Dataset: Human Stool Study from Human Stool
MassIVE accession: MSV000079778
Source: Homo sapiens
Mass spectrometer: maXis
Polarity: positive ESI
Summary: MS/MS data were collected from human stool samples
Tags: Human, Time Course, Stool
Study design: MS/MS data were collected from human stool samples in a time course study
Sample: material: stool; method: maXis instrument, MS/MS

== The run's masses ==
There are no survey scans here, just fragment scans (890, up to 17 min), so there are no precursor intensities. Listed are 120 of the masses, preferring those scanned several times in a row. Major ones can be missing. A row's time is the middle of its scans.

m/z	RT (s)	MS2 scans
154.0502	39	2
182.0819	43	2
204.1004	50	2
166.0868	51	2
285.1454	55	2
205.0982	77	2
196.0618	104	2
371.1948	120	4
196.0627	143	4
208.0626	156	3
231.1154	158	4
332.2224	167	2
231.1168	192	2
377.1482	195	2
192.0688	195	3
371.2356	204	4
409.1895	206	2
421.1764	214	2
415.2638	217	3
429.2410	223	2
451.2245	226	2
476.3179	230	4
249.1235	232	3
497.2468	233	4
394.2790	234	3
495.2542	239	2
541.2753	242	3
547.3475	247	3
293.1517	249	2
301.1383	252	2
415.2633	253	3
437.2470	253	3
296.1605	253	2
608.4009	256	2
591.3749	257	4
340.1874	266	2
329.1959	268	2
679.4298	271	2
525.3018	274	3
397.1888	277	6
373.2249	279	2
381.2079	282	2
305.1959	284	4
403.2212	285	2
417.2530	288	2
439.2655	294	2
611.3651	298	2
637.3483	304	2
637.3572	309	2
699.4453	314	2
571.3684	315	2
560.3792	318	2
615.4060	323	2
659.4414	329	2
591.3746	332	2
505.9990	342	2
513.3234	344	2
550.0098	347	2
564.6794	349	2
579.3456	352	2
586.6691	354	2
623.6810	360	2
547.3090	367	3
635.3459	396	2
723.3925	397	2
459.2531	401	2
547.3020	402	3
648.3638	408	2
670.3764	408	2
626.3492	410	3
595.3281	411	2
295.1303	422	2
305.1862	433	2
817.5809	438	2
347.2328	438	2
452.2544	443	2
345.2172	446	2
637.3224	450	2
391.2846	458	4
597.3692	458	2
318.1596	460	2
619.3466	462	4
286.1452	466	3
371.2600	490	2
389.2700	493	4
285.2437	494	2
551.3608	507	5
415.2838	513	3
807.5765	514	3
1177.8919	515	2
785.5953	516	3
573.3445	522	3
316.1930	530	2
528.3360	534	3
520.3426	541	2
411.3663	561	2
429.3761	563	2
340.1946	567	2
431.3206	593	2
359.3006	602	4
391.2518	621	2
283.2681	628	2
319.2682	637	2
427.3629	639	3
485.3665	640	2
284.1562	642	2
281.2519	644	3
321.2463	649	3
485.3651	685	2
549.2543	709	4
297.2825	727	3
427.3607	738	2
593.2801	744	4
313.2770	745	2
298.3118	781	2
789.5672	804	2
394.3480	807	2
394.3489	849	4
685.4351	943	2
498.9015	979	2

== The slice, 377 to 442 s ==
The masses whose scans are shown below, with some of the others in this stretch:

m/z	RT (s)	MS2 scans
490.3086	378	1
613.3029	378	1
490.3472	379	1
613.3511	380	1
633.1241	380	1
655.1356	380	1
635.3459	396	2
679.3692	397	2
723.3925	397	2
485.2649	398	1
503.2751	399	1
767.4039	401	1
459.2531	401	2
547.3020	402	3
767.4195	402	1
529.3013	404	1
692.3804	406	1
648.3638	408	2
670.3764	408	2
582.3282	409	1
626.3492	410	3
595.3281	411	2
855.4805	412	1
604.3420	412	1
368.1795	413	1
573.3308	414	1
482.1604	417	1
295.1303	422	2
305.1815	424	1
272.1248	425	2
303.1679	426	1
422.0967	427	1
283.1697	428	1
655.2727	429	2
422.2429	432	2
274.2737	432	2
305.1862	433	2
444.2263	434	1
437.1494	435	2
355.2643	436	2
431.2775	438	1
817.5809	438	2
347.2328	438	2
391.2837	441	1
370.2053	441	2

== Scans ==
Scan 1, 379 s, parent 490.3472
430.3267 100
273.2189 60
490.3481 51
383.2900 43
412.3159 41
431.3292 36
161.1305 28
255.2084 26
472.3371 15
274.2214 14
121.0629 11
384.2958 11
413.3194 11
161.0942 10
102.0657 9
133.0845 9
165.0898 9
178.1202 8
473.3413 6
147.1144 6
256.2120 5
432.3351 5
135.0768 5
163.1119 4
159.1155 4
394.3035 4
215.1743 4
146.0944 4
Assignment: Mass differences fit H2O to 472.3371, C2H4O2 to 430.3267.

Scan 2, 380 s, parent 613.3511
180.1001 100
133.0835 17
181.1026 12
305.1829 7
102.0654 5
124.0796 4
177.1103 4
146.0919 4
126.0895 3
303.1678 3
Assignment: Best ion formula, uncertain: C33H47N4O7+. The selected precursor is its M+2 isotope peak. Confidence 0.54.

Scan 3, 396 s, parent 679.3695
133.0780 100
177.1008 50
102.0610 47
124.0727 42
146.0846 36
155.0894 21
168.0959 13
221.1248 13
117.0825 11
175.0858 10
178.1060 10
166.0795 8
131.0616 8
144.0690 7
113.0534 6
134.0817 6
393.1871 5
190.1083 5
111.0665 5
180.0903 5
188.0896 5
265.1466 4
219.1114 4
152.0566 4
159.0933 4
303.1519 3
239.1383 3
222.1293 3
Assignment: No confident match or formula.

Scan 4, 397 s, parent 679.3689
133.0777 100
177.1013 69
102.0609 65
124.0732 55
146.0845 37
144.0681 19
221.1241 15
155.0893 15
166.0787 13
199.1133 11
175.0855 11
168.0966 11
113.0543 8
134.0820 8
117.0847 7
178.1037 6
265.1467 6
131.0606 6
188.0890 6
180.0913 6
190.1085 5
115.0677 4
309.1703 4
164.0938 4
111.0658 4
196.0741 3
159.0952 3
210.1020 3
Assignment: Unassigned.

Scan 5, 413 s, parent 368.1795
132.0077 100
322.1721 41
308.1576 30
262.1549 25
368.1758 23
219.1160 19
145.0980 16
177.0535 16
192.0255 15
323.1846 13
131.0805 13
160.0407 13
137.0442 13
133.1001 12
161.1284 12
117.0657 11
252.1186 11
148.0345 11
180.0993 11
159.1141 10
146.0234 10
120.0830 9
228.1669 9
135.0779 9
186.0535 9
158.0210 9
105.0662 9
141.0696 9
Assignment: Mass differences fit CH2O2 to 322.1721, C2H4O2 to 308.1576. Small ions: 131.0805 C5H11N2O2+.

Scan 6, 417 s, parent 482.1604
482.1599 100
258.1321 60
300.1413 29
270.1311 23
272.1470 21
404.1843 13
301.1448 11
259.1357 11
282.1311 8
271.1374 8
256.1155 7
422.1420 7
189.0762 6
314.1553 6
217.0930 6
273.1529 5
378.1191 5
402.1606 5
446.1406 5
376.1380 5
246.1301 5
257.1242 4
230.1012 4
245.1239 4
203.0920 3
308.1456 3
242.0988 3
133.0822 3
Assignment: Tentative formulas, best first: C22H28NO11+ 0.30; C21H28N3O8S+ 0.10. Mass differences fit C2H4O2 to 422.1420.

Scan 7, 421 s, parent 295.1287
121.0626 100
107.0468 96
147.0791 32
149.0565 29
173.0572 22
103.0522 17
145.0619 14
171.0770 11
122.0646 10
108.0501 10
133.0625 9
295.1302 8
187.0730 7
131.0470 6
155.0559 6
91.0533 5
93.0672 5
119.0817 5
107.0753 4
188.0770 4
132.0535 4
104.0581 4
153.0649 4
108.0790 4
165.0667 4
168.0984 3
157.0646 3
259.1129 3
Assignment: Best ion formula, uncertain: C14H19N2O5+. Confidence 0.65.
Annotated peaks:
  m/z 91.0533 C7H7+
  m/z 93.0672 C2H9N2O2+
  m/z 103.0522 C3H7N2O2+
  m/z 107.0468 C2H7N2O3+
  m/z 119.0817 C4H11N2O2+
  m/z 121.0626 C3H9N2O3+
  m/z 131.0470 C4H7N2O3+
  m/z 133.0625 C4H9N2O3+
  m/z 145.0619 C5H9N2O3+
  m/z 147.0791 C10H11O+
  m/z 149.0565 C4H9N2O4+
  m/z 171.0770 C7H11N2O3+
  m/z 173.0572 C6H9N2O4+
  m/z 187.0730 C7H11N2O4+
  m/z 295.1302 precursor

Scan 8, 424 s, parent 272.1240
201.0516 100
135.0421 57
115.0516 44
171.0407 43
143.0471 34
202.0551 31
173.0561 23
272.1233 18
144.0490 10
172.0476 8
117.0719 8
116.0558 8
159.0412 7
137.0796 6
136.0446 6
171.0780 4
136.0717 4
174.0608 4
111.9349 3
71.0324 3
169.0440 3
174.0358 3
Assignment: Tentative formulas, best first: C11H18N3O5+ 0.76. If right, neutral C11H17N3O5, [M+H]+. Assuming C11H18N3O5+: peaks explained: 201.0516 C7H9N2O5+, 173.0561 C6H9N2O4+, 171.0780 C7H11N2O3+, 171.0407 C6H7N2O4+, 159.0412 C5H7N2O4+, 143.0471 C5H7N2O3+, 136.0717 C3H10N3O3+, 117.0719 C9H9+, 115.0516 C4H7N2O2+.

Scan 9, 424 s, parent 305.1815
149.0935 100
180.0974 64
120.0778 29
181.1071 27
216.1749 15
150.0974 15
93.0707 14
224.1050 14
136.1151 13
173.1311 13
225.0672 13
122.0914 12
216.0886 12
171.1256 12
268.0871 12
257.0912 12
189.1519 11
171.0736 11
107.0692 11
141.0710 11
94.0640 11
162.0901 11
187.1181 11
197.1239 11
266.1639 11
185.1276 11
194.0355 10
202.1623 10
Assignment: Small ions: 107.0692 C4H11O3+, 93.0707 C7H9+.

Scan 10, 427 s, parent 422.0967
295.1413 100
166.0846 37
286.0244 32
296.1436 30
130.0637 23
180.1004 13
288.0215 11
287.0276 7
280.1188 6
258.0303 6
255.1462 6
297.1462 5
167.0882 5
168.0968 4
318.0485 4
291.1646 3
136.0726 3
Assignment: Best ion formula, uncertain: C20H21ClNO7+.

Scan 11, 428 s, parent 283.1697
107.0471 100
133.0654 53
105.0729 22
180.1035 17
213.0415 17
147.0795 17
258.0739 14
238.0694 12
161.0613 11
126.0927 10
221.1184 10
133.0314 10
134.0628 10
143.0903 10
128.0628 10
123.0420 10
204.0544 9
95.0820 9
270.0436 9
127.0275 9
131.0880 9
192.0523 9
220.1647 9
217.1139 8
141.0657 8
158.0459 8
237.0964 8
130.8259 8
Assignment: Composition C19H23O2+; not identified further. Some main peaks are unassigned, so the spectrum may be mixed.

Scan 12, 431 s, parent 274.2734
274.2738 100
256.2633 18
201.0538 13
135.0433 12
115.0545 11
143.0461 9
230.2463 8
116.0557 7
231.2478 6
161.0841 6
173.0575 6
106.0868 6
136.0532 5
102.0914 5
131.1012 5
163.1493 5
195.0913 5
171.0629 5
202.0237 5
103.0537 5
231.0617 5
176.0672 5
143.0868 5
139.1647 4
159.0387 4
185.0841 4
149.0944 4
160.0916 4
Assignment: Best ion formula, uncertain: C16H36NO2+.

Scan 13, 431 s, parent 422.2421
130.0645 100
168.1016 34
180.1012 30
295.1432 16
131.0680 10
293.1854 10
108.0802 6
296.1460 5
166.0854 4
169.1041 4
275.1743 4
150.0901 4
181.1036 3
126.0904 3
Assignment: Ion C25H32N3O3+, likely [M+H]+ of C25H31N3O3; structure open. Confidence 0.90.
Annotated peaks:
  m/z 108.0802 C7H10N+
  m/z 130.0645 C9H8N+
  m/z 166.0854 C9H12NO2+
  m/z 168.1016 C9H14NO2+
  m/z 180.1012 C10H14NO2+
  m/z 293.1854 C16H25N2O3+
  m/z 295.1432 C18H19N2O2+

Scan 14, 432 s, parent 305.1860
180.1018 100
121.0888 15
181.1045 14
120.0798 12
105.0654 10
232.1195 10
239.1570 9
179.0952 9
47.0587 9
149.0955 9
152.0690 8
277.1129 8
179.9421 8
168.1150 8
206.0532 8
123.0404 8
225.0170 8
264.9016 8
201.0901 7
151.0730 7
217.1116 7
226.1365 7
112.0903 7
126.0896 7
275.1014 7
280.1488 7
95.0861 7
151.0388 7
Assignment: Tentative formulas, best first: C17H25N2O3+ 0.40.

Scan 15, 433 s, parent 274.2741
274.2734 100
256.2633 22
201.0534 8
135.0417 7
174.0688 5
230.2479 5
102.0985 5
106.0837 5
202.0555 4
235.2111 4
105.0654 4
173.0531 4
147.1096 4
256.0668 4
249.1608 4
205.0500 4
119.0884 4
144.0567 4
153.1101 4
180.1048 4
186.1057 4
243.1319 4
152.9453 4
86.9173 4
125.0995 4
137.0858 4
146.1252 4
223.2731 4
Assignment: Best ion formula, uncertain: C16H36NO2+.

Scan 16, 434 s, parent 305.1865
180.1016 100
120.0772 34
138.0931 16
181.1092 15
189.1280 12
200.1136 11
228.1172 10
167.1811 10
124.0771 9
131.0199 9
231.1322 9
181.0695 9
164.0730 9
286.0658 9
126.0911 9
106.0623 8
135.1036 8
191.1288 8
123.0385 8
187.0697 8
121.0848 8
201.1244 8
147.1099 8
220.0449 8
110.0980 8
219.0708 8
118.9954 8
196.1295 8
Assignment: Tentative formulas, best first: C17H25N2O3+ 0.42. Small ions: 167.1811 C12H23+, 121.0848 C5H13O3+, 110.0980 C7H12N+.

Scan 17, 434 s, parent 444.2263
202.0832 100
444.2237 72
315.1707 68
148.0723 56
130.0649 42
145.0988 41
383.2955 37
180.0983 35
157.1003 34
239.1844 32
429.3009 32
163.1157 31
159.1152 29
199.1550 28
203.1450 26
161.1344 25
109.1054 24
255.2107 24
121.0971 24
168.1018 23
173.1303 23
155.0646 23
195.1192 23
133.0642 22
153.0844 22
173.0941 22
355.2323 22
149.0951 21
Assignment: Appears at about the same time as scan 13, and the two masses fit one molecule, C25H31N3O3, as [M+H]+ there and [M+Na]+ here. The ion is then C25H31N3NaO3+.
Annotated peaks:
  m/z 130.0649 C9H8N+
  m/z 161.1344 C12H17+
  m/z 180.0983 C8H15NNaO2+
  m/z 195.1192 C15H15+
  m/z 202.0832 C10H13NNaO2+
  m/z 203.1450 C14H19O+
  m/z 444.2237 precursor

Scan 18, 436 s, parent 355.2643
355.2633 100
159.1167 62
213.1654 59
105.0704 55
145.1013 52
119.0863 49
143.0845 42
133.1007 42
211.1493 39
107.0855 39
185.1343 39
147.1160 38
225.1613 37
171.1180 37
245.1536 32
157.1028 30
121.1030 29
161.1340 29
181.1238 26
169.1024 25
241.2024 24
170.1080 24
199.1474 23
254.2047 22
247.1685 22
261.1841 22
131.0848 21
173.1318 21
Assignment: Ion C24H35O2+, likely [M+H-2H2O]+ of C24H38O4; structure open. Confidence 0.84. Class: Steroids and steroid derivatives.
Annotated peaks:
  m/z 105.0704 C8H9+
  m/z 107.0855 C8H11+
  m/z 119.0863 C9H11+
  m/z 121.1030 C9H13+
  m/z 131.0848 C10H11+
  m/z 133.1007 C10H13+
  m/z 143.0845 C11H11+
  m/z 145.1013 C11H13+
  m/z 147.1160 C11H15+
  m/z 157.1028 C12H13+
  m/z 159.1167 C12H15+
  m/z 161.1340 C12H17+
  m/z 169.1024 C13H13+
  m/z 171.1180 C13H15+
  m/z 173.1318 C13H17+
  m/z 181.1238 C11H17O2+
  m/z 185.1343 C14H17+
  m/z 199.1474 C15H19+
  m/z 211.1493 C16H19+
  m/z 213.1654 C16H21+
  m/z 245.1536 C16H21O2+
  m/z 247.1685 C16H23O2+
  m/z 261.1841 C17H25O2+ (loss of C7H10)
  m/z 355.2633 precursor

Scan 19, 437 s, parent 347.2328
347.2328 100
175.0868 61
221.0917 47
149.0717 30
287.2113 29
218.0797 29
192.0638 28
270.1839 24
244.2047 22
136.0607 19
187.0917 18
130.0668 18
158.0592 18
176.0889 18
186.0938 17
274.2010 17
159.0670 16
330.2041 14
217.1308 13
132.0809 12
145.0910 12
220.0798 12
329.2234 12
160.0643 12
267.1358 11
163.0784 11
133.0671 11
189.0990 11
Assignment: Ion C20H31N2O3+, likely [M+H]+ of C20H30N2O3; structure open. Confidence 0.83.
Annotated peaks:
  m/z 130.0668 C9H8N+
  m/z 132.0809 C9H10N+
  m/z 149.0717 C8H9N2O+
  m/z 158.0592 C10H8NO+
  m/z 175.0868 C10H11N2O+
  m/z 186.0938 C12H12NO+
  m/z 192.0638 C10H10NO3+
  m/z 218.0797 C12H12NO3+
  m/z 221.0917 C11H13N2O3+
  m/z 244.2047 C17H26N+
  m/z 270.1839 C18H24NO+ (loss of C2H7NO2)
  m/z 287.2113 C18H27N2O+ (loss of C2H4O2)
  m/z 329.2234 C20H29N2O2+ (loss of H2O)
  m/z 330.2041 C20H28NO3+ (loss of NH3)
  m/z 347.2328 precursor

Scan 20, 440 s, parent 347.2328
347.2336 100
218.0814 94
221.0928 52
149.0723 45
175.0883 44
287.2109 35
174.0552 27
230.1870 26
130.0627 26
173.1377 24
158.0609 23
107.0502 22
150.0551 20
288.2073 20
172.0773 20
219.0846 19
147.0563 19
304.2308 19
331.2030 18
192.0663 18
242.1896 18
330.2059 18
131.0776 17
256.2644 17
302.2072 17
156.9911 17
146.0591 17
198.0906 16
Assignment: Ion C20H31N2O3+, likely [M+H]+ of C20H30N2O3; structure open. This scan alone may not settle the call. Confidence 0.84.
Annotated peaks:
  m/z 107.0502 C7H7O+
  m/z 146.0591 C9H8NO+
  m/z 147.0563 C8H7N2O+
  m/z 149.0723 C8H9N2O+
  m/z 150.0551 C8H8NO2+
  m/z 158.0609 C10H8NO+
  m/z 172.0773 C11H10NO+
  m/z 174.0552 C10H8NO2+
  m/z 175.0883 C10H11N2O+
  m/z 192.0663 C10H10NO3+
  m/z 218.0814 C12H12NO3+
  m/z 221.0928 C11H13N2O3+
  m/z 242.1896 C17H24N+
  m/z 287.2109 C18H27N2O+ (loss of C2H4O2)
  m/z 304.2308 C19H30NO2+ (loss of HNCO)
  m/z 330.2059 C20H28NO3+ (loss of NH3)
  m/z 331.2030 C19H27N2O3+ (loss of CH4)
  m/z 347.2336 precursor

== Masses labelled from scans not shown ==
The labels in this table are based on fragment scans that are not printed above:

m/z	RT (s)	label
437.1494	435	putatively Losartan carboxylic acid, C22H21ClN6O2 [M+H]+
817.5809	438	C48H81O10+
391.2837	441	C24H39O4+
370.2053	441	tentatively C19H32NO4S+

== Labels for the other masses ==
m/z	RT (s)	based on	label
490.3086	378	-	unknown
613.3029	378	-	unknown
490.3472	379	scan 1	unknown
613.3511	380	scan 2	perhaps an isotope peak of C33H47N4O7+
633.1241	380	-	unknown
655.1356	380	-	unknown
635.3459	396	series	probably an ethoxylated polymer, one of a series with steps of C2H4O
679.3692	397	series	probably an ethoxylated polymer, one of a series with steps of C2H4O
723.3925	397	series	probably an ethoxylated polymer, one of a series with steps of C2H4O
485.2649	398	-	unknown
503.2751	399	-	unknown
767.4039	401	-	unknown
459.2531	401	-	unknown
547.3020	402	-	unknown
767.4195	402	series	probably an ethoxylated polymer, one of a series with steps of C2H4O
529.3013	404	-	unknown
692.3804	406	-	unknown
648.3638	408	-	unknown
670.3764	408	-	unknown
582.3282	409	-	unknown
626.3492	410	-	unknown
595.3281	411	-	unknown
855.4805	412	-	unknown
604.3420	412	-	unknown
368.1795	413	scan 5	unknown
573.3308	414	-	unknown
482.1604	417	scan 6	unknown
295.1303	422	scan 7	tentatively C14H19N2O5+
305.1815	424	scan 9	unknown
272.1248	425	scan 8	unknown
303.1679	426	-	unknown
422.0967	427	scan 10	tentatively C20H21ClNO7+
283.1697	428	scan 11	probably C19H23O2+ (the spectrum may be mixed)
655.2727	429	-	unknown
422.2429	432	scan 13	probably C25H31N3O3 [M+H]+
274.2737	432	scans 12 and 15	tentatively C16H36NO2+
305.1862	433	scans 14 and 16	unknown
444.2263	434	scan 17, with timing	probably [M+Na]+ of the molecule that gives 422.2429 (C25H31N3O3)
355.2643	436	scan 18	probably C24H38O4 [M+H-2H2O]+
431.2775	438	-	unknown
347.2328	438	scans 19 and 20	probably C20H30N2O3 [M+H]+

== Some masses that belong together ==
- At 432 s, 2 masses probably come from one molecule, C25H31N3O3: 422.2429 [M+H]+ and 444.2263 [M+Na]+.